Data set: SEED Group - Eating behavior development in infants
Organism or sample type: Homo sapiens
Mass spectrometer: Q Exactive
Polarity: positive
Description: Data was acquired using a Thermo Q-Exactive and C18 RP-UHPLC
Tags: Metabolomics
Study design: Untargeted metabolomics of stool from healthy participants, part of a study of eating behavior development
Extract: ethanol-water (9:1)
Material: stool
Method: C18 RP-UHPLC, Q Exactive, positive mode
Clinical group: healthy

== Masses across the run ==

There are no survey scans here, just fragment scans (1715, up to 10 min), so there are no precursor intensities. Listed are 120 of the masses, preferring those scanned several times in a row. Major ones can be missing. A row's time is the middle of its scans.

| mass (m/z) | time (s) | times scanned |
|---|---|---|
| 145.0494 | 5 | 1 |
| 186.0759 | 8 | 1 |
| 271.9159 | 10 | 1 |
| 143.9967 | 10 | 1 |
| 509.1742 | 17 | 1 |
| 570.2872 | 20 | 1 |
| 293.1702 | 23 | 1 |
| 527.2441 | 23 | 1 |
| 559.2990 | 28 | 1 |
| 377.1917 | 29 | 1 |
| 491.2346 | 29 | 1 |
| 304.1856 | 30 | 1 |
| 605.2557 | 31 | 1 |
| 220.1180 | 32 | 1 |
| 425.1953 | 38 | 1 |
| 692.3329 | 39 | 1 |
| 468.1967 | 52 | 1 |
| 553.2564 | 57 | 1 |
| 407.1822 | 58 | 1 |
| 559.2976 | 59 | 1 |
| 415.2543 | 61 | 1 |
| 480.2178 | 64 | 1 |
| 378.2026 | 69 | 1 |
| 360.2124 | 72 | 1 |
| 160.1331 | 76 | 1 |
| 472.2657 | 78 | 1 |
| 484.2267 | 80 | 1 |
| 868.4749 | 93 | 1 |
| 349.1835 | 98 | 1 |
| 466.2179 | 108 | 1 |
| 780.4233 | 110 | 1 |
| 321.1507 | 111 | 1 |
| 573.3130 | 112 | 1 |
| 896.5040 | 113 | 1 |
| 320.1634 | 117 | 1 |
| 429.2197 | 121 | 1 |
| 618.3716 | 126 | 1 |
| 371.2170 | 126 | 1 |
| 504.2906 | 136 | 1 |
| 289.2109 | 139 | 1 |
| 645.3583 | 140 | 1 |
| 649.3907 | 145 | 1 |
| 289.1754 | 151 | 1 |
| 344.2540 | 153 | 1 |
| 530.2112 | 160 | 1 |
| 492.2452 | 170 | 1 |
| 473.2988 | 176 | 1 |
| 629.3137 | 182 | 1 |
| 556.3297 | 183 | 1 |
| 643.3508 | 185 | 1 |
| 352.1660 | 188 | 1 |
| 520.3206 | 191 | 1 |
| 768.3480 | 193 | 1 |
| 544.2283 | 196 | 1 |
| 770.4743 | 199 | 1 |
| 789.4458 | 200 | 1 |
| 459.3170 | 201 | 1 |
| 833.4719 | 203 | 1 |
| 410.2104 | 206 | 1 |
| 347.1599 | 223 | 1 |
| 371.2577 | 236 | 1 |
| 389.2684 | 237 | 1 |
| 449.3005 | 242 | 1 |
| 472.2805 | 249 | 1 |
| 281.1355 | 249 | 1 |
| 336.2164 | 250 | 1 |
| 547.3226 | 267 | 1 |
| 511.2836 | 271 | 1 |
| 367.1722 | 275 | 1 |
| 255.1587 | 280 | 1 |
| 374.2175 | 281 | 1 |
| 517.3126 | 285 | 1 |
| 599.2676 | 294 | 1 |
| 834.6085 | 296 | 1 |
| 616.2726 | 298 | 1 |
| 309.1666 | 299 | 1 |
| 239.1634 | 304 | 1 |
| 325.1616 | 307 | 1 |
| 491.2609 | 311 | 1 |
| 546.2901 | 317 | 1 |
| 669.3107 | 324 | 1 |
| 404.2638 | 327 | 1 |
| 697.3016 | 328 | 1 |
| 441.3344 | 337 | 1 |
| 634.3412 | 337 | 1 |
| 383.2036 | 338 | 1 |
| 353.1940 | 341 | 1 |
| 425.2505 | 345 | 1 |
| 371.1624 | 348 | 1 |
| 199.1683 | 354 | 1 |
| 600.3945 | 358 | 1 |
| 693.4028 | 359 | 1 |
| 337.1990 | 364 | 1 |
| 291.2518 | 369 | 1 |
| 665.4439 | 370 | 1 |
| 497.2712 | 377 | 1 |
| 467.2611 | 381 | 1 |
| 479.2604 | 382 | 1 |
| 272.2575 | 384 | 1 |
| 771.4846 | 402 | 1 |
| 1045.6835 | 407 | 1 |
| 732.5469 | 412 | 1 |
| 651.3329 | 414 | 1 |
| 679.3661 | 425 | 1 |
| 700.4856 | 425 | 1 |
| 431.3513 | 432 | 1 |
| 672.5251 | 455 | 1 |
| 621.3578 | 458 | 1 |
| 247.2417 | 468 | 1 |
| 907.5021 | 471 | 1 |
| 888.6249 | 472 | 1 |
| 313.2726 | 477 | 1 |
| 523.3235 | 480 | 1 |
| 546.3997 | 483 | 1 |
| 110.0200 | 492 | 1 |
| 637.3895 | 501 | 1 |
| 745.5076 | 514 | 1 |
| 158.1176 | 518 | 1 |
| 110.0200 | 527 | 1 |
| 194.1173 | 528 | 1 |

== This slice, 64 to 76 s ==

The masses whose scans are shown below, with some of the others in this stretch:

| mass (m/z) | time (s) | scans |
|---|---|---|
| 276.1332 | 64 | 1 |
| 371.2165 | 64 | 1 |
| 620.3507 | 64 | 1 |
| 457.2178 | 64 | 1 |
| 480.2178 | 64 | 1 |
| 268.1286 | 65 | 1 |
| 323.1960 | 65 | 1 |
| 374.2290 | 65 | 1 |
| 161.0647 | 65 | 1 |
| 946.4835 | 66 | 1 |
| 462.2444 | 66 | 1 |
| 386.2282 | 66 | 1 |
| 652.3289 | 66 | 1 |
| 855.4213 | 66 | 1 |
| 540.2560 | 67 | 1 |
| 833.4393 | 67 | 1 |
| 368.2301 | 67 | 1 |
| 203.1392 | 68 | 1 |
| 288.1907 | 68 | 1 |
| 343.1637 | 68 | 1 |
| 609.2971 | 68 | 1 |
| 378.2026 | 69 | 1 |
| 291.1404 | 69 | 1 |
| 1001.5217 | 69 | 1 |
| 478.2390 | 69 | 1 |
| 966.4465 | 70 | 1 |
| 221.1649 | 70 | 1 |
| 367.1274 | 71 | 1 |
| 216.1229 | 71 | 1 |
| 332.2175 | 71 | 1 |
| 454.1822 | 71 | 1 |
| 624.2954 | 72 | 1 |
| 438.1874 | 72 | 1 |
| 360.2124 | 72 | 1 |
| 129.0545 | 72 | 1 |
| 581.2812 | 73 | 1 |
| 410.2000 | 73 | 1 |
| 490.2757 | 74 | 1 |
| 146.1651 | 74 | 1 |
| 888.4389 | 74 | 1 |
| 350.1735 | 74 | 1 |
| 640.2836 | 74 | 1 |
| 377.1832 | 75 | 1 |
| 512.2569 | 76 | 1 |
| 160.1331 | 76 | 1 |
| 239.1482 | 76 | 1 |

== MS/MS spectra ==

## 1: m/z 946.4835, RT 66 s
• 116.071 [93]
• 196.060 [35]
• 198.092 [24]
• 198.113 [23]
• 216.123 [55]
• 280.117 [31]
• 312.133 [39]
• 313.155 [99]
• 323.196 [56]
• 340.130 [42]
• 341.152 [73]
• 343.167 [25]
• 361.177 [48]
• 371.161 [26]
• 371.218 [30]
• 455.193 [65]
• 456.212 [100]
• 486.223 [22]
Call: Small ions: 116.071 C5H10NO2+. Formula: undetermined. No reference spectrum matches.

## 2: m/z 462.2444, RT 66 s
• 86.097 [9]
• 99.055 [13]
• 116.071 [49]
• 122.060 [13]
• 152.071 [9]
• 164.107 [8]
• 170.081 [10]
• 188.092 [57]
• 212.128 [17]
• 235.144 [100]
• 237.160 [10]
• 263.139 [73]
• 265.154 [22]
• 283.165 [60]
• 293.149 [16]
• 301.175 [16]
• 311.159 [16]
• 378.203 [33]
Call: Ion C20H36N3O9+, likely [M+H]+ of C20H35N3O9; structure open.
Possible structures for C20H35N3O9 [M+H]+ (probability): CC(C)CC(NC(=O)C(C)NCC(=O)C(O)C(O)C(O)CO)C(=O)N1CCCC1C(=O)O (in silico) (0.07) | CCC(C)C(NC(=O)C(C)NCC(=O)C(O)C(O)C(O)CO)C(=O)N1CCCC1C(=O)O (in silico) (0.05) | none of these (0.88)
Assigned peaks: 378.203 = C19H28N3O5+ | 311.159 = C15H23N2O5+ | 301.175 = C14H25N2O5+ | 283.165 = C14H23N2O4+ | 265.154 = C14H21N2O3+ | 237.160 = C13H21N2O2+ | 235.144 = C13H19N2O2+ | 212.128 = C11H18NO3+ | 188.092 = C8H14NO4+ | 170.081 = C8H12NO3+ | 164.107 = C10H14NO+ | 152.071 = C8H10NO2+ | 122.060 = C7H8NO+ | 116.071 = C5H10NO2+ | 99.055 = C4H7N2O+ | 86.097 = C5H12N+

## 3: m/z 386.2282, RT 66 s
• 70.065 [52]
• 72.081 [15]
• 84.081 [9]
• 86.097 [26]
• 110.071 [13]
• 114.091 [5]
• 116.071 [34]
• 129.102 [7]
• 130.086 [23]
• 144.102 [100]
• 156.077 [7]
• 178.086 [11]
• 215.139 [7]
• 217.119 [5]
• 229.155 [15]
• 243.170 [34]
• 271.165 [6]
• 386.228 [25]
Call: Ion C18H32N3O6+, likely [M+H]+ of C18H31N3O6; structure open. Class: Carboxylic acids and derivatives.
Assigned peaks: 386.228 = C18H32N3O6+ precursor | 271.165 = C13H23N2O4+ | 243.170 = C12H23N2O3+ | 229.155 = C11H21N2O3+ | 217.119 = C9H17N2O4+ | 215.139 = C10H19N2O3+ | 178.086 = C10H12NO2+ | 156.077 = C6H10N3O2+ | 144.102 = C7H14NO2+ | 130.086 = C6H12NO2+ | 129.102 = C6H13N2O+ | 116.071 = C5H10NO2+ | 114.091 = C6H12NO+ | 110.071 = C5H8N3+ | 86.097 = C5H12N+ | 84.081 = C5H10N+ | 72.081 = C4H10N+ | 70.065 = C4H8N+

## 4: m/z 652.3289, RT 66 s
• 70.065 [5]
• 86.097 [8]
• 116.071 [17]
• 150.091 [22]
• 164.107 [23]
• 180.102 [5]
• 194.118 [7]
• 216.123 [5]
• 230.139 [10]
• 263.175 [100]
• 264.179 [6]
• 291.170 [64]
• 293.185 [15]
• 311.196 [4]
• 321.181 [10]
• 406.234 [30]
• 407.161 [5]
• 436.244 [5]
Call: Small ions: 164.107 C10H14NO+, 150.091 C9H12NO+, 116.071 C5H10NO2+, 86.097 C5H12N+. Formula: undetermined. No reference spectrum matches.

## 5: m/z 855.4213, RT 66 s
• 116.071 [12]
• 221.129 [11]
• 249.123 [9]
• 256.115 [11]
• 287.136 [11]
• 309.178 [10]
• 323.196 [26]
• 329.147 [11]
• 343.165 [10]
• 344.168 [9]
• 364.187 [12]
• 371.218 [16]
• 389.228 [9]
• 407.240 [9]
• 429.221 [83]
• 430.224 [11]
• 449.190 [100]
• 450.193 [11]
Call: Small ions: 116.071 C5H10NO2+. Formula: undetermined. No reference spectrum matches.

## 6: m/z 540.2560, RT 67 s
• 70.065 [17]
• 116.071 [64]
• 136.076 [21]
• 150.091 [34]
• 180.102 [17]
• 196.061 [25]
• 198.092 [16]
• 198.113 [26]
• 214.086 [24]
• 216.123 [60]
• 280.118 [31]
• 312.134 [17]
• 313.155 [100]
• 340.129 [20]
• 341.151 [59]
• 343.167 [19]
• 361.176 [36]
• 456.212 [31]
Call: Ion C25H38N3O10+, likely [M+H]+ of C25H37N3O10; structure open. Class: Carboxylic acids and derivatives.
Possible structures for C25H37N3O10 [M+H]+ (probability): CC(C)C(NCC(=O)C(O)C(O)C(O)CO)C(=O)NC(Cc1ccc(O)cc1)C(=O)N1CCCC1C(=O)O (in silico) (0.11) | CC(C)C(NC(=O)C(Cc1ccc(O)cc1)NCC(=O)C(O)C(O)C(O)CO)C(=O)N1CCCC1C(=O)O (in silico) (0.06) | none of these (0.83)
Assigned peaks: 456.212 = C24H30N3O6+ | 361.176 = C19H25N2O5+ | 343.167 = C19H23N2O4+ | 313.155 = C18H21N2O3+ | 280.118 = C14H18NO5+ | 216.123 = C10H18NO4+ | 214.086 = C13H12NO2+ | 198.113 = C10H16NO3+ | 198.092 = C13H12NO+ | 196.061 = C9H10NO4+ | 180.102 = C10H14NO2+ | 150.091 = C9H12NO+ | 136.076 = C8H10NO+ | 116.071 = C5H10NO2+ | 70.065 = C4H8N+

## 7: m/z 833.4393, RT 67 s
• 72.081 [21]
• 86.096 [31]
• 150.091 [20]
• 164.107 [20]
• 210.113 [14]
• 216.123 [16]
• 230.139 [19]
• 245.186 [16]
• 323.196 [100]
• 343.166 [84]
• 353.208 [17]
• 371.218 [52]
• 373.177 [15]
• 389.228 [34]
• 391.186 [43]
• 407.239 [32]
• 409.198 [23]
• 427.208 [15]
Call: Small ions: 164.107 C10H14NO+, 150.091 C9H12NO+, 86.096 C5H12N+, 72.081 C4H10N+. Formula: undetermined. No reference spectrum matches.

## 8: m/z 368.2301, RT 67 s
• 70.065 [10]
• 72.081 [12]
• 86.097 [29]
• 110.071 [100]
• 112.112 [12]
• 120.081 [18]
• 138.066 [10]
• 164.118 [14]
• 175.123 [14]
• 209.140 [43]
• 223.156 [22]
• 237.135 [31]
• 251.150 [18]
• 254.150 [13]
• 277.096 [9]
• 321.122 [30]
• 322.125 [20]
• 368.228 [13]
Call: Best ion formula, uncertain: C17H30N5O4+.
Possible structures for C17H29N5O4 [M+H]+ (probability): CC(C)CC(NC(=O)C(Cc1cnc[nH]1)NC(=O)C(N)C(C)C)C(=O)O (0.10) | CC(C)CC(N)C(=O)NC(Cc1cnc[nH]1)C(=O)NC(C(=O)O)C(C)C (0.09) | CCC(C)C(N)C(=O)NC(Cc1cnc[nH]1)C(=O)NC(C(=O)O)C(C)C (0.06) | none of these (0.75)
Assigned peaks: 368.228 = C17H30N5O4+ precursor | 254.150 = C12H20N3O3+ | 251.150 = C12H19N4O2+ | 237.135 = C11H17N4O2+ | 223.156 = C11H19N4O+ | 209.140 = C10H17N4O+ | 175.123 = C11H15N2+ | 164.118 = C9H14N3+ | 138.066 = C6H8N3O+ | 120.081 = C8H10N+ | 112.112 = C7H14N+ | 110.071 = C5H8N3+ | 86.097 = C5H12N+ | 72.081 = C4H10N+ | 70.065 = C4H8N+

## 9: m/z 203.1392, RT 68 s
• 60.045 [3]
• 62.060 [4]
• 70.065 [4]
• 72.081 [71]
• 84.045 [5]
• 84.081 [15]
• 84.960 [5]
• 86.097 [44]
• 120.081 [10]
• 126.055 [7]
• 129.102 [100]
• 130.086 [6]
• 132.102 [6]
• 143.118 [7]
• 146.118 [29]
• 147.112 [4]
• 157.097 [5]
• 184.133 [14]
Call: Level 3: related to the [M+H]+ ion of Gly-Val, CC(C)C(NC(=O)CN)C(=O)O, with +C2H4 (+28.0313 Da). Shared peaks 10, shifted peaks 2. Ion C9H19N2O3+, neutral C9H18N2O3. The formula is firmer than the structure.
Assigned peaks: 157.097 = C7H13N2O2+ (C2H6O lost) | 146.118 = C7H16NO2+ (C2H3NO lost) | 143.118 = C7H15N2O+ (C2H4O2 lost) | 132.102 = C6H14NO2+ (C3H5NO lost) | 130.086 = C6H12NO2+ (C3H7NO lost) | 129.102 = C6H13N2O+ (C3H6O2 lost) | 86.097 = C5H12N+ | 84.081 = C5H10N+ | 84.045 = C4H6NO+ | 72.081 = C4H10N+ | 70.065 = C4H8N+

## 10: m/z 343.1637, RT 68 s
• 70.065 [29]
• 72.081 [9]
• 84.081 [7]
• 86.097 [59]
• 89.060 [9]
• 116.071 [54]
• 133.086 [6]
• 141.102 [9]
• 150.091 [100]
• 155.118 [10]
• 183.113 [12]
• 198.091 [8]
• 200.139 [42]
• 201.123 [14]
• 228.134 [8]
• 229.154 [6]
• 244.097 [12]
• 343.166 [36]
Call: Small ions: 155.118 C8H15N2O+, 150.091 C9H12NO+, 141.102 C7H13N2O+, 133.086 C6H13O3+, 116.071 C5H10NO2+, 89.060 C4H9O2+, 86.097 C5H12N+, 84.081 C5H10N+, 72.081 C4H10N+, 70.065 C4H8N+. Formula candidates: C19H23N2O4+ 0.41. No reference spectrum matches.

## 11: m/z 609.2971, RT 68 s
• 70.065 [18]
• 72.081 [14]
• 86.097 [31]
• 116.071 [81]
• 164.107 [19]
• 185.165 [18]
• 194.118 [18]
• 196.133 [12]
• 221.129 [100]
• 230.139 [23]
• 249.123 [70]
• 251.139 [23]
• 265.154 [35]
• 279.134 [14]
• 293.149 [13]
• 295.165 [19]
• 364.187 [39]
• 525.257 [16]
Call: Small ions: 164.107 C10H14NO+, 116.071 C5H10NO2+, 86.097 C5H12N+, 72.081 C4H10N+, 70.065 C4H8N+. Formula: undetermined. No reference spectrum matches.

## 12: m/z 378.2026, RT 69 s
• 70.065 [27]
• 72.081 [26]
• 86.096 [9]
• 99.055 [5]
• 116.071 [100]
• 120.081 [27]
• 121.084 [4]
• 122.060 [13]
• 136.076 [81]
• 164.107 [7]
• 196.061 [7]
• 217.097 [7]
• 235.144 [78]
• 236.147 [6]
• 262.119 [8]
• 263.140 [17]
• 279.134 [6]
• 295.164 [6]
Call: Ion C19H28N3O5+, likely [M+H]+ of C19H27N3O5; structure open. Class: Carboxylic acids and derivatives.
Possible structures for C19H27N3O5 [M+H]+ (probability): Val-Tyr-Pro, CC(C)C(N)C(=O)NC(Cc1ccc(O)cc1)C(=O)N1CCCC1C(=O)O (0.27) | Tyr-Val-Pro, CC(C)C(NC(=O)C(N)Cc1ccc(O)cc1)C(=O)N1CCCC1C(=O)O (0.20) | none of these (0.53)
Assigned peaks: 295.164 = C15H23N2O4+ (C4H5NO lost) | 279.134 = C14H19N2O4+ (C5H9NO lost) | 263.140 = C14H19N2O3+ | 262.119 = C13H16N3O3+ | 235.144 = C13H19N2O2+ | 217.097 = C12H13N2O2+ | 196.061 = C9H10NO4+ | 164.107 = C10H14NO+ | 136.076 = C8H10NO+ | 122.060 = C7H8NO+ | 120.081 = C8H10N+ | 116.071 = C5H10NO2+ | 99.055 = C4H7N2O+ | 86.096 = C5H12N+ | 72.081 = C4H10N+ | 70.065 = C4H8N+

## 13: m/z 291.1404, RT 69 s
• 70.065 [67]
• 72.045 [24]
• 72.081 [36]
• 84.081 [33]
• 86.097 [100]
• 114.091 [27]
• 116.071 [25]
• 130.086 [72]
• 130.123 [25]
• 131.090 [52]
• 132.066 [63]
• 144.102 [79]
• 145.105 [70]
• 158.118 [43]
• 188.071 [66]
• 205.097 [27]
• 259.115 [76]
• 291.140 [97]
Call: Losses from the precursor: CH4O to 259.115. Small ions: 86.097 C5H12N+, 84.081 C5H10N+, 72.081 C4H10N+, 72.045 C3H6NO+, 70.065 C4H8N+. Formula: undetermined. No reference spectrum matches.

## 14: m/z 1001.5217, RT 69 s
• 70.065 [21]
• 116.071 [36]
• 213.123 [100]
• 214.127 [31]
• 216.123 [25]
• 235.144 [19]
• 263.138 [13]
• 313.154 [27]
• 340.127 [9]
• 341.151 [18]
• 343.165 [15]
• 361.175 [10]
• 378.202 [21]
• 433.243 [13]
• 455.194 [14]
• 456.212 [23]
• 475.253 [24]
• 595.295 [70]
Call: Best ion formula, uncertain: C44H78N6NaO18+. Another ion of the same compound would help confirm this.
Assigned peaks: 378.202 = C19H28N3O5+ | 340.127 = C16H19N3NaO4+ | 313.154 = C18H21N2O3+ | 263.138 = C14H19N2O3+ | 235.144 = C13H19N2O2+ | 213.123 = C10H17N2O3+ | 116.071 = C5H10NO2+ | 70.065 = C4H8N+

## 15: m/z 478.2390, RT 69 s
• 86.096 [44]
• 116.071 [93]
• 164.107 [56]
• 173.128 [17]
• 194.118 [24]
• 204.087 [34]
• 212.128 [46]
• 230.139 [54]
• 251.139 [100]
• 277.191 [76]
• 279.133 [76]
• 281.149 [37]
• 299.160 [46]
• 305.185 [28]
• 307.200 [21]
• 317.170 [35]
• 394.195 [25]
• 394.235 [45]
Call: Ion C20H36N3O10+, likely [M+H]+ of C20H35N3O10; structure open.
Possible structures for C20H35N3O10 [M+H]+ (probability): CC(C)CC(NC(=O)C(CO)NCC(=O)C(O)C(O)C(O)CO)C(=O)N1CCCC1C(=O)O (in silico) (0.07) | CCC(C)C(NC(=O)C(CO)NCC(=O)C(O)C(O)C(O)CO)C(=O)N1CCCC1C(=O)O (in silico) (0.03) | none of these (0.90)
Assigned peaks: 317.170 = C14H25N2O6+ | 307.200 = C17H27N2O3+ | 305.185 = C17H25N2O3+ | 299.160 = C14H23N2O5+ | 281.149 = C14H21N2O4+ | 277.191 = C16H25N2O2+ | 251.139 = C13H19N2O3+ | 230.139 = C11H20NO4+ | 212.128 = C11H18NO3+ | 204.087 = C8H14NO5+ | 194.118 = C11H16NO2+ | 173.128 = C8H17N2O2+ | 164.107 = C10H14NO+ | 116.071 = C5H10NO2+ | 86.096 = C5H12N+

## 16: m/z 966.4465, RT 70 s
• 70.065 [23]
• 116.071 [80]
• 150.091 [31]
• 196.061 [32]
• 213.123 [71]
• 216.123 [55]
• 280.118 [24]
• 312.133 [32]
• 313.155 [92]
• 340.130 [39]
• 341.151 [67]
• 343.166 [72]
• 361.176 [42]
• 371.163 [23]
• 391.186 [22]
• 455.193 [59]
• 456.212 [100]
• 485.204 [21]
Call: Small ions: 150.091 C9H12NO+, 116.071 C5H10NO2+, 70.065 C4H8N+. Formula: undetermined. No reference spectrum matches.

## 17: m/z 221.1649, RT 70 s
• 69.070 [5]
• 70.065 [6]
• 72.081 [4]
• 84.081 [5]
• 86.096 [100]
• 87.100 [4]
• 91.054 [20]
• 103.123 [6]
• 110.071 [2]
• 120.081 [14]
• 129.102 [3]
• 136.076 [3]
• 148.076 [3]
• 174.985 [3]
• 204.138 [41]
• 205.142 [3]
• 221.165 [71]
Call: Ion C13H21N2O+, likely [M+H]+ of C13H20N2O; structure open. Class: Benzene and substituted derivatives.
Possible structures for C13H20N2O [M+H]+ (probability): N-(5-aminopentyl)-2-phenylacetamide, NCCCCCNC(=O)Cc1ccccc1 (in silico) (0.23) | none of these (0.77)
Assigned peaks: 221.165 = C13H21N2O+ precursor | 204.138 = C13H18NO+ (NH3 lost) | 120.081 = C8H10N+ | 103.123 = C5H15N2+ | 91.054 = C7H7+ | 86.096 = C5H12N+ | 84.081 = C5H10N+ | 70.065 = C4H8N+ | 69.070 = C5H9+

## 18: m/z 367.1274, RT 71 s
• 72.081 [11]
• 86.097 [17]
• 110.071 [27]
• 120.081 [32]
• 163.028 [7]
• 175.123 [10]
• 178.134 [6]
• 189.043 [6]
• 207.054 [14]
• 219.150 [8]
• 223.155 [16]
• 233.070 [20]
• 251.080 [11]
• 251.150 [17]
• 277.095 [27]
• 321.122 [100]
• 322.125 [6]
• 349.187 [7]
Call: Losses from the precursor: CH2O2 to 321.122. Small ions: 120.081 C8H10N+, 110.071 C5H8N3+, 86.097 C5H12N+, 72.081 C4H10N+. Formula candidates: C12H23N4O7S+ 0.26. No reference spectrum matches.

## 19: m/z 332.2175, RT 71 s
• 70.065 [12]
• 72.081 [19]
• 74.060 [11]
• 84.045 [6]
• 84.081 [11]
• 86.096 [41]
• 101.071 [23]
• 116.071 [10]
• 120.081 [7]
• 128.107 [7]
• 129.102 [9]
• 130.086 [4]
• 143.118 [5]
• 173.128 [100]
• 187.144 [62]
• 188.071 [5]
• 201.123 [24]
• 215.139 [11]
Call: Ion C15H30N3O5+, likely [M+H]+ of C15H29N3O5; structure open.
Possible structures for C15H29N3O5 [M+H]+ (probability): Thr-Val-Leu, CC(C)CC(NC(=O)C(NC(=O)C(N)C(C)O)C(C)C)C(=O)O (0.20) | Thr-Val-Ile, CCC(C)C(NC(=O)C(NC(=O)C(N)C(C)O)C(C)C)C(=O)O (0.14) | none of these (0.66)
Assigned peaks: 215.139 = C10H19N2O3+ | 201.123 = C9H17N2O3+ | 187.144 = C9H19N2O2+ | 173.128 = C8H17N2O2+ | 143.118 = C7H15N2O+ | 130.086 = C6H12NO2+ | 129.102 = C6H13N2O+ | 128.107 = C7H14NO+ | 120.081 = C8H10N+ | 116.071 = C5H10NO2+ | 101.071 = C4H9N2O+ | 86.096 = C5H12N+ | 84.081 = C5H10N+ | 84.045 = C4H6NO+ | 74.060 = C3H8NO+ | 72.081 = C4H10N+ | 70.065 = C4H8N+

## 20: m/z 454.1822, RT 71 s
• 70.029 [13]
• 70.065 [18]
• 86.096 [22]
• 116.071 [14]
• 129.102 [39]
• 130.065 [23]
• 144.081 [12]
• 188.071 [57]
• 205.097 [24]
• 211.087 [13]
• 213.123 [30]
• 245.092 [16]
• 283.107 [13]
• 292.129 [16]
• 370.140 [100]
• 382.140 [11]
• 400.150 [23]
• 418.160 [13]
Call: Ion C20H28N3O9+, likely [M+H]+ of C20H27N3O9; structure open. Class: Carboxylic acids and derivatives.
Possible structures for C20H27N3O9 [M+H]+ (probability): O=C(O)C(Cc1c[nH]c2ccccc12)NC(=O)C(CO)NCC(=O)C(O)C(O)C(O)CO (in silico) (0.11) | O=C(O)C(Cc1c[nH]c2ccccc12)NC(=O)C(CO)NCC1(O)OC(CO)C(O)C1O (in silico) (0.03) | none of these (0.86)
Assigned peaks: 418.160 = C20H24N3O7+ (2 H2O lost) | 400.150 = C20H22N3O6+ (3 H2O lost) | 382.140 = C20H20N3O5+ | 370.140 = C19H20N3O5+ | 292.129 = C14H18N3O4+ | 245.092 = C13H13N2O3+ | 213.123 = C10H17N2O3+ | 211.087 = C13H11N2O+ | 205.097 = C11H13N2O2+ | 188.071 = C11H10NO2+ | 144.081 = C10H10N+ | 130.065 = C9H8N+ | 129.102 = C6H13N2O+ | 116.071 = C5H10NO2+ | 86.096 = C5H12N+ | 70.065 = C4H8N+ | 70.029 = C3H4NO+

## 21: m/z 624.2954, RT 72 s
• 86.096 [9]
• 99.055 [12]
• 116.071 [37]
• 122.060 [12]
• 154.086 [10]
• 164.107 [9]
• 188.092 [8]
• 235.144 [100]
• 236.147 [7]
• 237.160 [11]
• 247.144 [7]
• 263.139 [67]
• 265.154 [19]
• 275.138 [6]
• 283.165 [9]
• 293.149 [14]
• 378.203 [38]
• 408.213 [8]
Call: Small ions: 164.107 C10H14NO+, 154.086 C8H12NO2+, 122.060 C7H8NO+, 116.071 C5H10NO2+, 99.055 C4H7N2O+, 86.096 C5H12N+. Formula: undetermined. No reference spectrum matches.

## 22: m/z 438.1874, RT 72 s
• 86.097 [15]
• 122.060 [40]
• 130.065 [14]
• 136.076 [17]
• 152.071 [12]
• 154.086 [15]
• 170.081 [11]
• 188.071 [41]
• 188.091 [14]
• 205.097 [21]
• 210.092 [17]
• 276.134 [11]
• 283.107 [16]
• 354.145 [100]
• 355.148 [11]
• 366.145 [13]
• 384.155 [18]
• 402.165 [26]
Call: Ion C20H28N3O8+, likely [M+H]+ of C20H27N3O8; structure open. Class: Carboxylic acids and derivatives.
Assigned peaks: 402.165 = C20H24N3O6+ (2 H2O lost) | 384.155 = C20H22N3O5+ (3 H2O lost) | 366.145 = C20H20N3O4+ | 354.145 = C19H20N3O4+ | 276.134 = C14H18N3O3+ | 210.092 = C14H12NO+ | 205.097 = C11H13N2O2+ | 188.091 = C8H14NO4+ | 188.071 = C11H10NO2+ | 170.081 = C8H12NO3+ | 154.086 = C8H12NO2+ | 152.071 = C8H10NO2+ | 136.076 = C8H10NO+ | 130.065 = C9H8N+ | 122.060 = C7H8NO+ | 86.097 = C5H12N+

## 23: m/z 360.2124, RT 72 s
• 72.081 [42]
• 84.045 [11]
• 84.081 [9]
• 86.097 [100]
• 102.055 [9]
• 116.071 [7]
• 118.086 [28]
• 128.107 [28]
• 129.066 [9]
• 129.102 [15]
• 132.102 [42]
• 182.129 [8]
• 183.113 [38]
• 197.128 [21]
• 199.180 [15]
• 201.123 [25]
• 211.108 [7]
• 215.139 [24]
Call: Tentatively Glu-Val-Ile, CCC(C)C(NC(=O)C(NC(=O)C(N)CCC(=O)O)C(C)C)C(=O)O or a related isomer (C16H29N3O6, [M+H]+).
Possible structures for C16H29N3O6 [M+H]+ (probability): Glu-Val-Ile, CCC(C)C(NC(=O)C(NC(=O)C(N)CCC(=O)O)C(C)C)C(=O)O (0.25) | Glu-Val-Leu, CC(C)CC(NC(=O)C(NC(=O)C(N)CCC(=O)O)C(C)C)C(=O)O (0.13) | none of these (0.62)
Assigned peaks: 215.139 = C10H19N2O3+ | 211.108 = C10H15N2O3+ | 201.123 = C9H17N2O3+ | 199.180 = C11H23N2O+ | 197.128 = C10H17N2O2+ | 183.113 = C9H15N2O2+ | 182.129 = C9H16N3O+ | 132.102 = C6H14NO2+ | 129.102 = C6H13N2O+ | 129.066 = C5H9N2O2+ | 128.107 = C7H14NO+ | 118.086 = C5H12NO2+ | 116.071 = C5H10NO2+ | 102.055 = C4H8NO2+ | 86.097 = C5H12N+ | 84.081 = C5H10N+ | 84.045 = C4H6NO+ | 72.081 = C4H10N+

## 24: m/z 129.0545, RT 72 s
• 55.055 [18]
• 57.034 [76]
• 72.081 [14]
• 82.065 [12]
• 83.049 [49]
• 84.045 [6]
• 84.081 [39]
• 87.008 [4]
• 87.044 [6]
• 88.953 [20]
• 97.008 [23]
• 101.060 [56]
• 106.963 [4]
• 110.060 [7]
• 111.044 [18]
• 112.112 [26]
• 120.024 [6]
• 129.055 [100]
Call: Losses from the precursor: H2O to 111.044, CO to 101.060, CH2O2 to 83.049, C2H2O3 to 55.055. Small ions: 111.044 C6H7O2+, 101.060 C5H9O2+, 87.044 C4H7O2+, 87.008 C3H3O3+, 84.045 C4H6NO+, 83.049 C5H7O+, 57.034 C3H5O+, 55.055 C4H7+. Formula: undetermined. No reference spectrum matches.

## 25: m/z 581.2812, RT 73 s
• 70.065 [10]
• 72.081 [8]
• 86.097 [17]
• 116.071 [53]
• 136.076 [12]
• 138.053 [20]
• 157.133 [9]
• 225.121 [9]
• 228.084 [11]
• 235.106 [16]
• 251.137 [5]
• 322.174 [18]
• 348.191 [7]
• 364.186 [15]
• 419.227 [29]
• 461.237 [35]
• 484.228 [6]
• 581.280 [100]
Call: Ion C25H42N4NaO10+, likely [M+Na]+ of C25H42N4O10; structure open.
Assigned peaks: 581.280 = C25H42N4NaO10+ precursor | 322.174 = C14H25N3NaO4+ | 251.137 = C11H20N2NaO3+ | 235.106 = C10H16N2NaO3+ | 225.121 = C9H18N2NaO3+ | 157.133 = C8H17N2O+ | 138.053 = C5H9NNaO2+ | 136.076 = C8H10NO+ | 116.071 = C5H10NO2+ | 86.097 = C5H12N+ | 72.081 = C4H10N+ | 70.065 = C4H8N+

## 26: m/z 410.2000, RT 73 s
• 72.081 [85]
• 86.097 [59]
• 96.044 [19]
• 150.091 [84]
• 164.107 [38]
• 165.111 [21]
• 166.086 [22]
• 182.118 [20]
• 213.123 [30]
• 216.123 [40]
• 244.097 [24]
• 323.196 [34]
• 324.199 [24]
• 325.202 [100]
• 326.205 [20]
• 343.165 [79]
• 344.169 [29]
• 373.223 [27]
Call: Losses from the precursor: C3H2O3 to 324.199. Small ions: 164.107 C10H14NO+, 150.091 C9H12NO+, 96.044 C5H6NO+, 86.097 C5H12N+, 72.081 C4H10N+. Formula: undetermined. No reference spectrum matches.

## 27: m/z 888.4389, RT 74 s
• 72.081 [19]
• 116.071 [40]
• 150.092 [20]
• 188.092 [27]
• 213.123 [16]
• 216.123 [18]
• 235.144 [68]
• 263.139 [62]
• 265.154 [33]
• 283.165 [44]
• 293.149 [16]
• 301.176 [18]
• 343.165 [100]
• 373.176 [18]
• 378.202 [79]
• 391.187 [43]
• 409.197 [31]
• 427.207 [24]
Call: Small ions: 150.092 C9H12NO+, 116.071 C5H10NO2+, 72.081 C4H10N+. Formula: undetermined. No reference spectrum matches.

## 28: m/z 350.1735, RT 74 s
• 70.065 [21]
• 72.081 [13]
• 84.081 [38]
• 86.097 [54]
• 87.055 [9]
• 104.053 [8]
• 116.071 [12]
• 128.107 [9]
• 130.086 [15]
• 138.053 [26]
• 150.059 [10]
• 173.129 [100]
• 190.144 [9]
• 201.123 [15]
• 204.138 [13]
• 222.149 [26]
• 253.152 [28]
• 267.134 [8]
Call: Ion C14H28N3O5S+, likely [M+H]+ of C14H27N3O5S; structure open. Class: Carboxylic acids and derivatives.
Assigned peaks: 267.134 = C13H19N2O4+ | 222.149 = C13H20NO2+ | 204.138 = C13H18NO+ | 201.123 = C9H17N2O3+ | 190.144 = C9H20NO3+ | 173.129 = C8H17N2O2+ | 150.059 = C5H12NO2S+ | 130.086 = C6H12NO2+ | 128.107 = C7H14NO+ | 116.071 = C5H10NO2+ | 104.053 = C4H10NS+ | 87.055 = C3H7N2O+ | 86.097 = C5H12N+ | 84.081 = C5H10N+ | 72.081 = C4H10N+ | 70.065 = C4H8N+

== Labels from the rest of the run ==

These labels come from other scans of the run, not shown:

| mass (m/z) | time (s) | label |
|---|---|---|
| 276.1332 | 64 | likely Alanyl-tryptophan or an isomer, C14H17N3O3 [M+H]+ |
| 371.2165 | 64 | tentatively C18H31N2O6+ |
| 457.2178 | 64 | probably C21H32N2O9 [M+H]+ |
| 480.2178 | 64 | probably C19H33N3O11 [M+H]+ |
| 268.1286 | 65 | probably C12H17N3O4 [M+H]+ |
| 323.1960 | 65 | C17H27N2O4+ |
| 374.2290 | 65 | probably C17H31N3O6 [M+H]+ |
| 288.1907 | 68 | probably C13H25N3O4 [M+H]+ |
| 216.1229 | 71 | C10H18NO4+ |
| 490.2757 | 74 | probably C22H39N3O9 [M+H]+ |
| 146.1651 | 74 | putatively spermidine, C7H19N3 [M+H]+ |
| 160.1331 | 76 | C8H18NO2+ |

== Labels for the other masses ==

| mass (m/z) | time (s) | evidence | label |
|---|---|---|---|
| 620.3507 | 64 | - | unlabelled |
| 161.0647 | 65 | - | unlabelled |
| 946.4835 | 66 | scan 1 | unlabelled |
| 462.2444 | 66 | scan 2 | probably C20H35N3O9 [M+H]+ |
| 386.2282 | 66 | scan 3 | probably C18H31N3O6 [M+H]+ |
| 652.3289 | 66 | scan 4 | unlabelled |
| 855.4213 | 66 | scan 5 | unlabelled |
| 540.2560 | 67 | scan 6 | probably C25H37N3O10 [M+H]+ |
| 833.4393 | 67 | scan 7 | unlabelled |
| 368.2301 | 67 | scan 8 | tentatively C17H30N5O4+ |
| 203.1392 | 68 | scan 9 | probably C9H18N2O3 [M+H]+ |
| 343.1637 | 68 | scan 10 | unlabelled |
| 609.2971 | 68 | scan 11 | unlabelled |
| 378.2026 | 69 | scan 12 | probably C19H27N3O5 [M+H]+ |
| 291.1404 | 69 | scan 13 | unlabelled |
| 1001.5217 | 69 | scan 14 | tentatively C44H78N6NaO18+ |
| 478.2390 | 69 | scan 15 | probably C20H35N3O10 [M+H]+ |
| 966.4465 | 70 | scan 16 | unlabelled |
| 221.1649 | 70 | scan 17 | probably C13H20N2O [M+H]+ |
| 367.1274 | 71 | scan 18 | unlabelled |
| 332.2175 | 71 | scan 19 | probably C15H29N3O5 [M+H]+ |
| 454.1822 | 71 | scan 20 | probably C20H27N3O9 [M+H]+ |
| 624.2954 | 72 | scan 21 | unlabelled |
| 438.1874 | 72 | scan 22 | probably C20H27N3O8 [M+H]+ |
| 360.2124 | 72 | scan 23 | tentatively Glu-Val-Ile or an isomer, C16H29N3O6 [M+H]+ |
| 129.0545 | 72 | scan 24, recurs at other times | unlabelled (perhaps background, or a peak's tail) |
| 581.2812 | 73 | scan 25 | probably C25H42N4O10 [M+Na]+ |
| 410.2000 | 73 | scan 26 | unlabelled |
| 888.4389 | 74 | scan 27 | unlabelled |
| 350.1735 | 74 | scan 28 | probably C14H27N3O5S [M+H]+ |
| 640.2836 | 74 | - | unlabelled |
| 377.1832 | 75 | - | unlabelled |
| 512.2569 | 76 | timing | probably [M+Na]+ of the molecule that gives 490.2757 (C22H39N3O9) |
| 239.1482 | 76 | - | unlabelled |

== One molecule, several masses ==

- At 74 s, 2 masses probably come from one molecule, C22H39N3O9: 490.2757 [M+H]+ and 512.2569 [M+Na]+.